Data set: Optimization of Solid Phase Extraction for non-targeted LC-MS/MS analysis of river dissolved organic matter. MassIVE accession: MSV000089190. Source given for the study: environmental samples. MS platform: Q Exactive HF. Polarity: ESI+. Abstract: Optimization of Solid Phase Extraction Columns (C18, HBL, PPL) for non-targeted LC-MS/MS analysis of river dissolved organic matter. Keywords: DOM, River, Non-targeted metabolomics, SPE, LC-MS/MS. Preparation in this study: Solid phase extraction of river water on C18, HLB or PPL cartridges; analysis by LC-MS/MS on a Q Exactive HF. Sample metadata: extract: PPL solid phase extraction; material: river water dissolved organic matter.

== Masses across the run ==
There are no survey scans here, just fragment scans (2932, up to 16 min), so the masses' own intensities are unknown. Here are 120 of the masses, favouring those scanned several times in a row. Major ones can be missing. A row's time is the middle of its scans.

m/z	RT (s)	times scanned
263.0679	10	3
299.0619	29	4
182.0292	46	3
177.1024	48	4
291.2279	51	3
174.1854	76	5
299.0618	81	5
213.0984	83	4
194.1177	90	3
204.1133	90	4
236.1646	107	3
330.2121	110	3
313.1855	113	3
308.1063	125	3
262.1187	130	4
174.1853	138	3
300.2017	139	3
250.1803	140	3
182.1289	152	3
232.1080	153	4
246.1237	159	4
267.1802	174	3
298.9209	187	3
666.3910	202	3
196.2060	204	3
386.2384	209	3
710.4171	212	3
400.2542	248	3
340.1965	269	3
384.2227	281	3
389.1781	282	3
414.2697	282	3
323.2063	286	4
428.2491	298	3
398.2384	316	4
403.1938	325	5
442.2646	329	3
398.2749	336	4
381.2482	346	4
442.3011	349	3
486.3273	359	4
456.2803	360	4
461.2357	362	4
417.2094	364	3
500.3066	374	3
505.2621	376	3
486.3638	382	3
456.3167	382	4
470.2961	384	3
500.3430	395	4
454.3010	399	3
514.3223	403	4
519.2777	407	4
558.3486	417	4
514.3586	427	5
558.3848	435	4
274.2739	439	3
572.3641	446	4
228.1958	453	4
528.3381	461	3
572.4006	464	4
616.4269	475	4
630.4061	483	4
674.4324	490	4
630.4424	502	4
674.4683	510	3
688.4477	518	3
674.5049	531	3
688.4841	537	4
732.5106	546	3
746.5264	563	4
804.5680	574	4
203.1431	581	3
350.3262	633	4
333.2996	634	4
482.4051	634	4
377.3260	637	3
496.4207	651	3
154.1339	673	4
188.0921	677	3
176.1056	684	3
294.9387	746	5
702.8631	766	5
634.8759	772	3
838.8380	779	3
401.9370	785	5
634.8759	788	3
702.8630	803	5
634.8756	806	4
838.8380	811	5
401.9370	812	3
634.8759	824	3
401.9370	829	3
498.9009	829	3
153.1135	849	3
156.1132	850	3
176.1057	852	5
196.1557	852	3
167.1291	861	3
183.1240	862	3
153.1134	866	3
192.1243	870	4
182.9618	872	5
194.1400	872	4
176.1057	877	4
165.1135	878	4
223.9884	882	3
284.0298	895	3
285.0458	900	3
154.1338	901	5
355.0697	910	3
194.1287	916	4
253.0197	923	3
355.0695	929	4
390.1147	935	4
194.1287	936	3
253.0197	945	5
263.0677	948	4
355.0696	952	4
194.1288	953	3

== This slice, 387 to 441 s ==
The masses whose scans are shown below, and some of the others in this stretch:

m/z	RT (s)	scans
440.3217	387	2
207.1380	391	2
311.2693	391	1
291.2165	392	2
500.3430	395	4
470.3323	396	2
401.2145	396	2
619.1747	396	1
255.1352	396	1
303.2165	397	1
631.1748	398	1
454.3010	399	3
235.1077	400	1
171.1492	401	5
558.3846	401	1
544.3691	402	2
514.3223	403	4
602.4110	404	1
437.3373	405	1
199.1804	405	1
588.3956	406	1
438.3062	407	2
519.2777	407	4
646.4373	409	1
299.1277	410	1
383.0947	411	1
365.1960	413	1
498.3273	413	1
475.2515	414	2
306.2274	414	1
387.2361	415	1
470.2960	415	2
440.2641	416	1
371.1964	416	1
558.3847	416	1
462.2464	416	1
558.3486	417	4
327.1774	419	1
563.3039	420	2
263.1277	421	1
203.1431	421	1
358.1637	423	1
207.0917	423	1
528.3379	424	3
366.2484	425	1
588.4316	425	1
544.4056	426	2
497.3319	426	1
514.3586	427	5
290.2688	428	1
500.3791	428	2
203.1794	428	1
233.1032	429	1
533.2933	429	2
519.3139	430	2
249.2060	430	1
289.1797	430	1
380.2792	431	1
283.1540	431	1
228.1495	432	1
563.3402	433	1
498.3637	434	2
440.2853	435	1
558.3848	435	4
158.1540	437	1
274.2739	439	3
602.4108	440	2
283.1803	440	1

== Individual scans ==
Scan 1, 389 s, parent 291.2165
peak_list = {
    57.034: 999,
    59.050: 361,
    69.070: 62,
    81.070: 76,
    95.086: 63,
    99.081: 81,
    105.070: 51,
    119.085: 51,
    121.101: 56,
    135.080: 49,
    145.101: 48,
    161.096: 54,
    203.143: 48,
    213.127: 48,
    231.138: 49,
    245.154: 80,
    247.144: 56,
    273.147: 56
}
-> C15H31O5+; most likely C15H30O5 as [M+H]+. No structure assigned.
Possible structures for C15H30O5 [M+H]+ (probability): C=CCOCC(C)OCC(C)OCC(C)OCC(C)O: 32%; none of these: 68%
Peak assignments: 57.034: C3H5O+; 59.050: C3H7O+; 69.070: C5H9+; 81.070: C6H9+; 95.086: C7H11+; 99.081: C6H11O+ loss of C9H20O4; 105.070: C8H9+; 119.085: C9H11+; 121.101: C9H13+; 135.080: C9H11O+; 145.101: C11H13+; 203.143: C14H19O+

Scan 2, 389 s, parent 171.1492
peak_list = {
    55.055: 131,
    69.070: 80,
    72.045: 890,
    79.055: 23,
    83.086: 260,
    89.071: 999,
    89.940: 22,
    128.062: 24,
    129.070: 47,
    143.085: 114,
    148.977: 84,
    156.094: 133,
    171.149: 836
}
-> C9H19N2O+; most likely C9H18N2O as [M+H]+. No structure assigned.
Possible structures for C9H18N2O [M+H]+ (probability): 3-Cyclohexyl-1,1-dimethylurea, CN(C)C(=O)NC1CCCCC1: 37%; none of these: 63%
Peak assignments: 55.055: C4H7+ loss of C5H12N2O; 69.070: C5H9+ loss of C4H10N2O; 72.045: C3H6NO+ loss of C6H13N; 83.086: C6H11+ loss of C3H8N2O; 89.071: C3H9N2O+ loss of C6H10; 171.149: C9H19N2O+ (precursor)

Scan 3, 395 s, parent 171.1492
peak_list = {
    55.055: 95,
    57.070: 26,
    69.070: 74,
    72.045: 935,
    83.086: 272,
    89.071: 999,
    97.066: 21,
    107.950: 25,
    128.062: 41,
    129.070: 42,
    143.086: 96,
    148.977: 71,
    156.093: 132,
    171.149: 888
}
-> C9H19N2O+; most likely C9H18N2O as [M+H]+. No structure assigned.
Possible structures for C9H18N2O [M+H]+ (probability): 3-Cyclohexyl-1,1-dimethylurea, CN(C)C(=O)NC1CCCCC1: 37%; none of these: 63%
Peak assignments: 55.055: C4H7+ loss of C5H12N2O; 69.070: C5H9+ loss of C4H10N2O; 72.045: C3H6NO+ loss of C6H13N; 83.086: C6H11+ loss of C3H8N2O; 89.071: C3H9N2O+ loss of C6H10; 171.149: C9H19N2O+ (precursor)

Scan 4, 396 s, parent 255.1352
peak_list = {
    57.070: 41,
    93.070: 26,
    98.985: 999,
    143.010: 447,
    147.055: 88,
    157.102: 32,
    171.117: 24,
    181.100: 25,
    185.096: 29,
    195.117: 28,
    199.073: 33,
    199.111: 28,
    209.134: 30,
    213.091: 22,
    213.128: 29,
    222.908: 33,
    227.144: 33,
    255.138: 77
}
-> Formula candidates: C10H24O5P+ 0.55. The first would be C10H23O5P as [M+H]+. If C10H24O5P+: fragment formulas: 143.010 C2H8O5P+, 98.985 H4O4P+, 57.070 C4H9+.

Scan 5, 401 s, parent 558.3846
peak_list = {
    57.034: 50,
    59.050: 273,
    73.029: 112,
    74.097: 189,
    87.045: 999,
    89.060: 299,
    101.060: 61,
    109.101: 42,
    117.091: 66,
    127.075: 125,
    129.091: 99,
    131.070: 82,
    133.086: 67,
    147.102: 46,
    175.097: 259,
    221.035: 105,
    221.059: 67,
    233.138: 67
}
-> C26H56NO11+; most likely C26H52O11 as [M+NH4]+. No structure assigned.
Peak assignments: 57.034: C3H5O+; 59.050: C3H7O+; 73.029: C3H5O2+; 87.045: C4H7O2+; 89.060: C4H9O2+; 101.060: C5H9O2+; 109.101: C8H13+; 117.091: C6H13O2+; 127.075: C7H11O2+; 129.091: C7H13O2+; 131.070: C6H11O3+; 133.086: C6H13O3+; 147.102: C7H15O3+; 175.097: C8H15O4+; 233.138: C11H21O5+

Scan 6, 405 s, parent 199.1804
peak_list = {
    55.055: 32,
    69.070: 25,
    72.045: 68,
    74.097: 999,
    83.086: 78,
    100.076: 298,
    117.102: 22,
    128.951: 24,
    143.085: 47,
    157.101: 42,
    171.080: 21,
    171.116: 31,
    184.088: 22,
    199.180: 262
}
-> C11H23N2O+; most likely C11H22N2O as [M+H]+. No structure assigned. Likely class: Organic carbonic acids and derivatives.
Possible structures for C11H22N2O [M+H]+ (probability): 3-cyclohexyl-1,1-diethylurea, CCN(CC)C(=O)NC1CCCCC1: 20%; none of these: 80%
Peak assignments: 72.045: C3H6NO+ loss of C8H17N; 74.097: C4H12N+ loss of C7H11NO; 83.086: C6H11+ loss of C5H12N2O; 100.076: C5H10NO+ loss of C6H13N; 199.180: C11H23N2O+ (precursor)

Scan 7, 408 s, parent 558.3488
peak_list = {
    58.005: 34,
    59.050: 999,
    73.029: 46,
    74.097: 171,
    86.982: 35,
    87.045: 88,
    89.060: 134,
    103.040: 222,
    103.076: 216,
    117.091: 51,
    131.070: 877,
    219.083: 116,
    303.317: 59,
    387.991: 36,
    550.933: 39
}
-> C25H52NO12+; most likely C25H48O12 as [M+NH4]+. No structure assigned. Likely class: Carboxylic acids and derivatives.
Possible structures for C25H48O12 [M+NH4]+ (probability): CCOC(=O)CCOCCOCCOCCOCCOCCOCCOCCOCC(=O)OC(C)(C)C: 6%; CCOC(=O)COCCOCCOCCOCCOCCOCCOCCOCCC(=O)OC(C)(C)C (in silico): 5%; none of these: 89%
Peak assignments: 59.050: C3H7O+; 73.029: C3H5O2+; 87.045: C4H7O2+; 89.060: C4H9O2+; 103.040: C4H7O3+; 103.076: C5H11O2+; 117.091: C6H13O2+; 131.070: C6H11O3+

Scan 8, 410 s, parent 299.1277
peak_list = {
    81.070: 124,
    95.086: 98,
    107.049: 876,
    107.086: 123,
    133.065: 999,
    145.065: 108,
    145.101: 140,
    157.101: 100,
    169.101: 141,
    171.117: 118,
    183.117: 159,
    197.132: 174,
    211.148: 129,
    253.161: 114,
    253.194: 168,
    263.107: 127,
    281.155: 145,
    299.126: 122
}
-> Likely Enterolactone, O=C1OCC(Cc2cccc(O)c2)C1Cc1cccc(O)c1 (C18H18O4, [M+H]+). Likely class: Furanoid lignans.
Possible structures for C18H18O4 [M+H]+ (probability): Enterolactone, O=C1OCC(Cc2cccc(O)c2)C1Cc1cccc(O)c1: 73%; 4,5-bis[(3-hydroxyphenyl)methyl]oxolan-3-one, O=C1COC(Cc2cccc(O)c2)C1Cc1cccc(O)c1: 4%; none of these: 23%
Peak assignments: 81.070: C6H9+; 95.086: C7H11+; 107.049: C7H7O+ loss of C11H12O3; 107.086: C8H11+ loss of C10H8O4; 133.065: C9H9O+ loss of C9H10O3; 145.065: C10H9O+ loss of C8H10O3; 145.101: C11H13+ loss of C7H6O4; 157.101: C12H13+ loss of C6H6O4; 169.101: C13H13+ loss of C5H6O4; 171.117: C13H15+ loss of C5H4O4; 183.117: C14H15+ loss of C4H4O4; 197.132: C15H17+ loss of C3H2O4; 211.148: C16H19+ loss of C2O4; 263.107: C18H15O2+ loss of 2 H2O; 299.126: C18H19O4+ (precursor)

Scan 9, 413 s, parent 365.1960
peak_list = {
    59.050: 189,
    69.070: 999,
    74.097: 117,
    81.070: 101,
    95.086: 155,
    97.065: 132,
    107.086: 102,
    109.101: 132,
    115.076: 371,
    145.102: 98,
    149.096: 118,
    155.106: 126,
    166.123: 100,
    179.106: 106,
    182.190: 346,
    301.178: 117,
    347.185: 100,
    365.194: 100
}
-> C20H29O6+; most likely C20H28O6 as [M+H]+. No structure assigned.
Peak assignments: 59.050: C3H7O+; 69.070: C5H9+; 81.070: C6H9+; 95.086: C7H11+; 97.065: C6H9O+; 107.086: C8H11+; 109.101: C8H13+; 115.076: C6H11O2+; 145.102: C11H13+; 149.096: C10H13O+; 155.106: C9H15O2+; 347.185: C20H27O5+ loss of H2O; 365.194: C20H29O6+ (precursor)

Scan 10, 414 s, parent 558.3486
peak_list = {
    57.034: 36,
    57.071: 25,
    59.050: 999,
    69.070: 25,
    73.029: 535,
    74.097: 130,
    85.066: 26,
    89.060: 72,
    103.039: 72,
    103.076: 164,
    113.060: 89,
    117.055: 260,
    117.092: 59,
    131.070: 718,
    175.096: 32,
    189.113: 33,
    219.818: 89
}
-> C25H52NO12+; most likely C25H48O12 as [M+NH4]+. No structure assigned. Likely class: Carboxylic acids and derivatives.
Possible structures for C25H48O12 [M+NH4]+ (probability): CCOC(=O)CCOCCOCCOCCOCCOCCOCCOCCOCC(=O)OC(C)(C)C: 6%; CCOC(=O)COCCOCCOCCOCCOCCOCCOCCOCCC(=O)OC(C)(C)C (in silico): 5%; none of these: 89%
Peak assignments: 59.050: C3H7O+; 73.029: C3H5O2+; 89.060: C4H9O2+; 103.039: C4H7O3+; 103.076: C5H11O2+; 113.060: C6H9O2+; 117.055: C5H9O3+; 117.092: C6H13O2+; 131.070: C6H11O3+

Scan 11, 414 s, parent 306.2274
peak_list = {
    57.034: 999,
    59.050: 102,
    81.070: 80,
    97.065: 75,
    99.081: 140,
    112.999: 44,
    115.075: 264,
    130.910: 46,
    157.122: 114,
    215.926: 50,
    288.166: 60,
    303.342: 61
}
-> C15H32NO5+; most likely C15H28O5 as [M+NH4]+. No structure assigned.
Peak assignments: 57.034: C3H5O+; 59.050: C3H7O+; 81.070: C6H9+; 97.065: C6H9O+; 99.081: C6H11O+; 115.075: C6H11O2+ loss of C9H21NO3; 157.122: C9H17O2+ loss of C6H15NO3

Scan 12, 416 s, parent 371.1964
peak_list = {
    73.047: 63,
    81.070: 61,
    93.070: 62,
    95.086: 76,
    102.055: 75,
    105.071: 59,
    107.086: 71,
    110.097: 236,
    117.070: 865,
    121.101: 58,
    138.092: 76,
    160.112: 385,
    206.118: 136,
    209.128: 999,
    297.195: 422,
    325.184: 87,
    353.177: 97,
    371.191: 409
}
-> Composition C21H27N2O4+; not identified further. Likely class: Carboxylic acids and derivatives.
Peak assignments: 81.070: C6H9+; 93.070: C7H9+; 95.086: C7H11+; 102.055: C4H8NO2+; 105.071: C8H9+; 107.086: C8H11+; 110.097: C7H12N+; 117.070: C9H9+; 121.101: C9H13+; 138.092: C8H12NO+; 160.112: C11H14N+; 206.118: C12H16NO2+ loss of C9H11NO2; 209.128: C11H17N2O2+ loss of C10H10O2; 297.195: C19H25N2O+ loss of C2H2O3

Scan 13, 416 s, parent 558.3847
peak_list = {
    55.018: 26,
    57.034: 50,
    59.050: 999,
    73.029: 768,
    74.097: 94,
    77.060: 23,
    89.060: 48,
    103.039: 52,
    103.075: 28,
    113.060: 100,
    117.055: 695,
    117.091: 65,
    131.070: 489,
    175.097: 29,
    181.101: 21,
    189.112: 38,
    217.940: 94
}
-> C26H56NO11+; most likely C26H52O11 as [M+NH4]+. No structure assigned.
Peak assignments: 57.034: C3H5O+; 59.050: C3H7O+; 73.029: C3H5O2+; 89.060: C4H9O2+; 103.039: C4H7O3+; 113.060: C6H9O2+; 117.055: C5H9O3+; 117.091: C6H13O2+; 131.070: C6H11O3+

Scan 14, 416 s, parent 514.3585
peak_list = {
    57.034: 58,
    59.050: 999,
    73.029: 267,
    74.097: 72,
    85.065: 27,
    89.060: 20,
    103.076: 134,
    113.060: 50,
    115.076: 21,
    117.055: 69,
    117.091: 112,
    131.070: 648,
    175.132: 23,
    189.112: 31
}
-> C24H52NO10+; most likely C24H48O10 as [M+NH4]+. No structure assigned.
Possible structures for C24H48O10 [M+NH4]+ (probability): CC(O)COC(C)COC(C)COC(C)COC(C)COC(C)COC(C)COC(C)C(=O)O (in silico): 16%; CC(O)COC(C)COC(C)COC(C)C(=O)OC(C)COC(C)COC(C)COC(C)CO: 8%; CC(O)COC(C)COC(C)COC(C)COC(C)COC(C)COC(C)COCCC(=O)O: 4%; none of these: 72%
Peak assignments: 57.034: C3H5O+; 59.050: C3H7O+; 73.029: C3H5O2+; 103.076: C5H11O2+; 113.060: C6H9O2+; 117.055: C5H9O3+; 117.091: C6H13O2+; 131.070: C6H11O3+

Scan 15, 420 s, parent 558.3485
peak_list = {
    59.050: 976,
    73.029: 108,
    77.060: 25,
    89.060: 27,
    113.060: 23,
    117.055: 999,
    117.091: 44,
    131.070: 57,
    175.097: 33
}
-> C25H52NO12+; most likely C25H48O12 as [M+NH4]+. No structure assigned.
Peak assignments: 59.050: C3H7O+; 73.029: C3H5O2+; 117.055: C5H9O3+; 117.091: C6H13O2+; 131.070: C6H11O3+

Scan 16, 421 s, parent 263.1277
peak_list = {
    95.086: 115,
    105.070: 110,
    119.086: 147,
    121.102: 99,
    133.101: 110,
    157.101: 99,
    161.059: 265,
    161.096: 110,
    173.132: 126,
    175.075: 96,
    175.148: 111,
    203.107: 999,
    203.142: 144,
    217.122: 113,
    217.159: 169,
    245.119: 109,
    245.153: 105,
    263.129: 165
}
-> Composition C15H19O4+; not identified further.
Peak assignments: 95.086: C7H11+ loss of C8H8O4; 105.070: C8H9+ loss of C7H10O4; 119.086: C9H11+ loss of C6H8O4; 121.102: C9H13+ loss of C6H6O4; 133.101: C10H13+ loss of C5H6O4; 157.101: C12H13+ loss of C3H6O4; 161.059: C10H9O2+ loss of C5H10O2; 161.096: C11H13O+ loss of C4H6O3; 173.132: C13H17+ loss of C2H2O4; 175.075: C11H11O2+ loss of C4H8O2; 175.148: C13H19+ loss of C2O4; 203.107: C13H15O2+ loss of C2H4O2; 217.122: C14H17O2+ loss of CH2O2; 263.129: C15H19O4+ (precursor)

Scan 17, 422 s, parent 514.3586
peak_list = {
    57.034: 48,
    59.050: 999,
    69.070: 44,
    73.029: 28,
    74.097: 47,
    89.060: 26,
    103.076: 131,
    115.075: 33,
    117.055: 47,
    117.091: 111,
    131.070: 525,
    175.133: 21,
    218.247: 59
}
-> C24H52NO10+; most likely C24H48O10 as [M+NH4]+. No structure assigned.
Possible structures for C24H48O10 [M+NH4]+ (probability): CC(O)COC(C)COC(C)COC(C)COC(C)COC(C)COC(C)COC(C)C(=O)O (in silico): 16%; CC(O)COC(C)COC(C)COC(C)C(=O)OC(C)COC(C)COC(C)COC(C)CO: 8%; CC(O)COC(C)COC(C)COC(C)COC(C)COC(C)COC(C)COCCC(=O)O: 4%; none of these: 72%
Peak assignments: 57.034: C3H5O+; 59.050: C3H7O+; 69.070: C5H9+; 103.076: C5H11O2+; 117.055: C5H9O3+; 117.091: C6H13O2+; 131.070: C6H11O3+

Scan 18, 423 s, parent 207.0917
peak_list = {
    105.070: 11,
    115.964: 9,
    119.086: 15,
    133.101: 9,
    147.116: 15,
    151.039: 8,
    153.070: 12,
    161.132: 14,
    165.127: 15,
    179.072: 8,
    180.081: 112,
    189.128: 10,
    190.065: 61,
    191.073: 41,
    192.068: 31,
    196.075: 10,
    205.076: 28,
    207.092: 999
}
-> Composition C14H11N2+; not identified further.
Peak assignments: 153.070: C12H9+ loss of C2H2N2; 180.081: C13H10N+ loss of HCN; 190.065: C14H8N+ loss of NH3; 191.073: C14H9N+•; 192.068: C13H8N2+•; 207.092: C14H11N2+ (precursor)

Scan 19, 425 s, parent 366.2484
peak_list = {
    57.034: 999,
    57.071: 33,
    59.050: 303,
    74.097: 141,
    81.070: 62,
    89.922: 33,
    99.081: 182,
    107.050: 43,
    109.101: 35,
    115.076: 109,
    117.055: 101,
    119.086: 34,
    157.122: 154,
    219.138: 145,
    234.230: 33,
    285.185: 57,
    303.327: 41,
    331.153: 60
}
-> C17H36NO7+; most likely C17H32O7 as [M+NH4]+. No structure assigned.
Peak assignments: 57.034: C3H5O+; 59.050: C3H7O+; 81.070: C6H9+; 99.081: C6H11O+; 107.050: C7H7O+; 115.076: C6H11O2+; 117.055: C5H9O3+; 157.122: C9H17O2+; 219.138: C14H19O2+

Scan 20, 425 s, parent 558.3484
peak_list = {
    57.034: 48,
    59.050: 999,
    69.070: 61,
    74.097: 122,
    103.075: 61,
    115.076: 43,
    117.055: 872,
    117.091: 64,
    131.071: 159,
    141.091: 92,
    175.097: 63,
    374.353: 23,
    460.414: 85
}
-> C25H52NO12+; most likely C25H48O12 as [M+NH4]+. No structure assigned.
Peak assignments: 57.034: C3H5O+; 59.050: C3H7O+; 69.070: C5H9+; 103.075: C5H11O2+; 115.076: C6H11O2+; 117.055: C5H9O3+; 117.091: C6H13O2+; 131.071: C6H11O3+; 141.091: C8H13O2+; 175.097: C8H15O4+

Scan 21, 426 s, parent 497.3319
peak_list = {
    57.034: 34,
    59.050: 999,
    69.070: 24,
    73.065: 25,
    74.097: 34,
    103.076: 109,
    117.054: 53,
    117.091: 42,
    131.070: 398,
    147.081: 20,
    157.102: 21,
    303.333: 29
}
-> Comes out with scan 14, and together they fit one molecule, C24H48O10, as [M+NH4]+ there and [M+H]+ here. So this ion is probably C24H49O10+.
Peak assignments: 59.050: C3H7O+; 103.076: C5H11O2+; 117.054: C5H9O3+; 117.091: C6H13O2+; 131.070: C6H11O3+

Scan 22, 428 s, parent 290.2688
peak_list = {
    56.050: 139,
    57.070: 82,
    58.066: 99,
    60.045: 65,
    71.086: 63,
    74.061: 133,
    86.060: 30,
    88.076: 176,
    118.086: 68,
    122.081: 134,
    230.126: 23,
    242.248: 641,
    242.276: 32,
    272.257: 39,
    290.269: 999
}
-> C16H36NO3+; most likely C16H35NO3 as [M+H]+. No structure assigned. Likely class: Organonitrogen compounds.
Possible structures for C16H35NO3 [M+H]+ (probability): N,N-bis(2-hydroxyethyl)dodecan-1-amine oxide, CCCCCCCCCCCC[N+]([O-])(CCO)CCO: 49%; none of these: 51%
Peak assignments: 56.050: C3H6N+; 57.070: C4H9+; 58.066: C3H8N+; 60.045: C2H6NO+; 71.086: C5H11+; 74.061: C3H8NO+; 86.060: C4H8NO+; 88.076: C4H10NO+; 118.086: C5H12NO2+ loss of C11H24O; 122.081: C4H12NO3+ loss of C12H24; 242.248: C15H32NO+ loss of CH4O2; 290.269: C16H36NO3+ (precursor)

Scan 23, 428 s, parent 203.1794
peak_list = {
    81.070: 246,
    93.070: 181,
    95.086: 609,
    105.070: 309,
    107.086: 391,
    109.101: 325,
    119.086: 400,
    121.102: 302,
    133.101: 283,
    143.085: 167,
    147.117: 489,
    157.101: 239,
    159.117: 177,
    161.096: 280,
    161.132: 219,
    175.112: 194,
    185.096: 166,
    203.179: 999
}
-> Composition C15H23+; not identified further.
Peak assignments: 81.070: C6H9+ loss of C9H14; 93.070: C7H9+ loss of C8H14; 95.086: C7H11+ loss of C8H12; 105.070: C8H9+ loss of C7H14; 107.086: C8H11+ loss of C7H12; 109.101: C8H13+ loss of C7H10; 119.086: C9H11+ loss of C6H12; 121.102: C9H13+ loss of C6H10; 133.101: C10H13+ loss of C5H10; 147.117: C11H15+ loss of C4H8; 159.117: C12H15+ loss of C3H8; 161.132: C12H17+ loss of C3H6; 203.179: C15H23+ (precursor)

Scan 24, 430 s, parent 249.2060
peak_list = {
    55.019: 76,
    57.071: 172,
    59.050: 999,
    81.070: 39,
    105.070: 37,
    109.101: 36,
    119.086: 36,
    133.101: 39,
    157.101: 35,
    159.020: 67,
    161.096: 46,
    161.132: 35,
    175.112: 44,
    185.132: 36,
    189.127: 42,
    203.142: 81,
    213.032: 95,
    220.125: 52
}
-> C13H29O4+; most likely C13H28O4 as [M+H]+. No structure assigned. Likely class: Organooxygen compounds.
Peak assignments: 55.019: C3H3O+; 57.071: C4H9+ loss of C9H20O4; 59.050: C3H7O+ loss of C10H22O3

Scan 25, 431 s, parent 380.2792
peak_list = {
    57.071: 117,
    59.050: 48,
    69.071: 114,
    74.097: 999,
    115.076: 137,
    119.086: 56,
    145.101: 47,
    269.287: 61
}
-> Composition C22H38NO4+; not identified further.
Peak assignments: 57.071: C4H9+; 59.050: C3H7O+; 69.071: C5H9+; 74.097: C4H12N+; 115.076: C6H11O2+; 119.086: C9H11+; 145.101: C11H13+

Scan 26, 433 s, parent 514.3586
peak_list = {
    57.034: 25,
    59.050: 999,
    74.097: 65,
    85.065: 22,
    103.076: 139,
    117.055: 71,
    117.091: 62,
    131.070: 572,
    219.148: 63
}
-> C24H52NO10+; most likely C24H48O10 as [M+NH4]+. No structure assigned.
Possible structures for C24H48O10 [M+NH4]+ (probability): CC(O)COC(C)COC(C)COC(C)COC(C)COC(C)COC(C)COC(C)C(=O)O (in silico): 16%; CC(O)COC(C)COC(C)COC(C)C(=O)OC(C)COC(C)COC(C)COC(C)CO: 8%; CC(O)COC(C)COC(C)COC(C)COC(C)COC(C)COC(C)COCCC(=O)O: 4%; none of these: 72%
Peak assignments: 59.050: C3H7O+; 103.076: C5H11O2+; 117.055: C5H9O3+; 117.091: C6H13O2+; 131.070: C6H11O3+

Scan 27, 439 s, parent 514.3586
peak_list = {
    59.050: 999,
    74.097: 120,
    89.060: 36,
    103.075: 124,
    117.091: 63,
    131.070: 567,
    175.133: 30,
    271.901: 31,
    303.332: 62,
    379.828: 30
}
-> C24H52NO10+; most likely C24H48O10 as [M+NH4]+. No structure assigned.
Possible structures for C24H48O10 [M+NH4]+ (probability): CC(O)COC(C)COC(C)COC(C)COC(C)COC(C)COC(C)COC(C)C(=O)O (in silico): 16%; CC(O)COC(C)COC(C)COC(C)C(=O)OC(C)COC(C)COC(C)COC(C)CO: 8%; CC(O)COC(C)COC(C)COC(C)COC(C)COC(C)COC(C)COCCC(=O)O: 4%; none of these: 72%
Peak assignments: 59.050: C3H7O+; 103.075: C5H11O2+; 117.091: C6H13O2+; 131.070: C6H11O3+

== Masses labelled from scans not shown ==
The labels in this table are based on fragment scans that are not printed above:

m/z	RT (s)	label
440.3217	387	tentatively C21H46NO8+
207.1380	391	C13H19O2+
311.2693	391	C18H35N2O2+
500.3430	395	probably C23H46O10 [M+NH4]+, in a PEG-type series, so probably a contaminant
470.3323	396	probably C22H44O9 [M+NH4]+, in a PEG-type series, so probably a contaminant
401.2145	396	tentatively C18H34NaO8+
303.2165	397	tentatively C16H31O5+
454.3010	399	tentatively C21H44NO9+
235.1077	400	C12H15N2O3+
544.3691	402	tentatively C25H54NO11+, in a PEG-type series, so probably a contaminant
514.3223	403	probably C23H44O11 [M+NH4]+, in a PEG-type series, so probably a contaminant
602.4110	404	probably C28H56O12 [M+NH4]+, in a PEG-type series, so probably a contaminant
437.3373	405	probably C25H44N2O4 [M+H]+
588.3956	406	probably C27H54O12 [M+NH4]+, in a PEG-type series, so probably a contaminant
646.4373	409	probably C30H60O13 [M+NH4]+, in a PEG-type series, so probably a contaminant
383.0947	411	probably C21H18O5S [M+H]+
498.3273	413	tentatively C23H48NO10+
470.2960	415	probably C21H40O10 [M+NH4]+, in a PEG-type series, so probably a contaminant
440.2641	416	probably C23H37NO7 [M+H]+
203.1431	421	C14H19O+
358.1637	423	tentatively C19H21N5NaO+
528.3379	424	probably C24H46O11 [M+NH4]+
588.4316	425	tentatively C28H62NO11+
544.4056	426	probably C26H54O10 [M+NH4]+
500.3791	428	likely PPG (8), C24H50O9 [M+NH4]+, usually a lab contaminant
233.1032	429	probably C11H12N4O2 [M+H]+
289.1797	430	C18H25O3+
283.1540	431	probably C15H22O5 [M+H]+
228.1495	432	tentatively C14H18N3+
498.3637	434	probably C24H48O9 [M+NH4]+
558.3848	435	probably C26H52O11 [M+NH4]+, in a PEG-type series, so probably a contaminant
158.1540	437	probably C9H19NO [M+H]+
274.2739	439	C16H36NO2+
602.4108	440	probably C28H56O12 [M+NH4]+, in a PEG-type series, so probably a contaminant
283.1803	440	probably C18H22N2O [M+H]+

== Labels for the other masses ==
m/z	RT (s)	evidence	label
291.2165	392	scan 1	probably C15H30O5 [M+H]+
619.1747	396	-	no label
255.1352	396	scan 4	no label
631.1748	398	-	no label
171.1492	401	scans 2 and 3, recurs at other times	probably C9H18N2O [M+H]+ (perhaps background, or a peak's tail)
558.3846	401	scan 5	probably C26H52O11 [M+NH4]+, in a PEG-type series, so probably a contaminant
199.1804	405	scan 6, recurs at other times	probably C11H22N2O [M+H]+ (perhaps background, or a peak's tail)
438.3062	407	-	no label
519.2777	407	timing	probably [M+Na]+ of the molecule that gives 514.3223 (C23H44O11), in a PEG-type series, so probably a contaminant
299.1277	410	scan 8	likely Enterolactone, C18H18O4 [M+H]+
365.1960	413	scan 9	probably C20H28O6 [M+H]+
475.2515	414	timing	probably [M+Na]+ of the molecule that gives 470.2960 (C21H40O10), in a PEG-type series, so probably a contaminant
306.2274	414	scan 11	probably C15H28O5 [M+NH4]+
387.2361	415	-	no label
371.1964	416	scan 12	C21H27N2O4+
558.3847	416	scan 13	probably C26H52O11 [M+NH4]+, in a PEG-type series, so probably a contaminant
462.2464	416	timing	probably [M+Na]+ of the molecule that gives 440.2641 (C23H37NO7)
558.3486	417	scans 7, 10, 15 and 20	probably C25H48O12 [M+NH4]+, in a PEG-type series, so probably a contaminant
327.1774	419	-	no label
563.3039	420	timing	probably [M+Na]+ of the molecule that gives 558.3486 (C25H48O12), in a PEG-type series, so probably a contaminant
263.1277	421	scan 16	C15H19O4+
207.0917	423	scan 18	C14H11N2+
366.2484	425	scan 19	probably C17H32O7 [M+NH4]+
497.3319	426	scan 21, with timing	probably [M+H]+ of the molecule that gives 514.3586 (C24H48O10), in a PEG-type series, so probably a contaminant
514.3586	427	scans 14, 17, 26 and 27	probably C24H48O10 [M+NH4]+, in a PEG-type series, so probably a contaminant
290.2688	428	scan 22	probably C16H35NO3 [M+H]+
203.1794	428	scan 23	C15H23+
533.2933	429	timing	probably [M+Na]+ of the molecule that gives 528.3379 (C24H46O11)
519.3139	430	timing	probably [M+Na]+ of the molecule that gives 514.3586 (C24H48O10), in a PEG-type series, so probably a contaminant
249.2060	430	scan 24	probably C13H28O4 [M+H]+
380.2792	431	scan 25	C22H38NO4+
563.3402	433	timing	probably [M+Na]+ of the molecule that gives 558.3848 (C26H52O11), in a PEG-type series, so probably a contaminant
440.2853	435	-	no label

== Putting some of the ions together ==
- At 403 s, 2 masses probably come from one molecule, C23H44O11, in a PEG-type series, so probably a contaminant: 514.3223 [M+NH4]+ and 519.2777 [M+Na]+.
- At 415 s, 2 masses probably come from one molecule, C21H40O10, in a PEG-type series, so probably a contaminant: 470.2960 [M+NH4]+ and 475.2515 [M+Na]+.
- At 416 s, 2 masses probably come from one molecule, C23H37NO7: 440.2641 [M+H]+ and 462.2464 [M+Na]+.
- At 417 s, 2 masses probably come from one molecule, C25H48O12, in a PEG-type series, so probably a contaminant: 558.3486 [M+NH4]+ and 563.3039 [M+Na]+.
- At 424 s, 2 masses probably come from one molecule, C24H46O11: 528.3379 [M+NH4]+ and 533.2933 [M+Na]+.
- At 427 s, 3 masses probably come from one molecule, C24H48O10, in a PEG-type series, so probably a contaminant: 514.3586 [M+NH4]+, 497.3319 [M+H]+ and 519.3139 [M+Na]+.
- At 435 s, 2 masses probably come from one molecule, C26H52O11, in a PEG-type series, so probably a contaminant: 558.3848 [M+NH4]+ and 563.3402 [M+Na]+.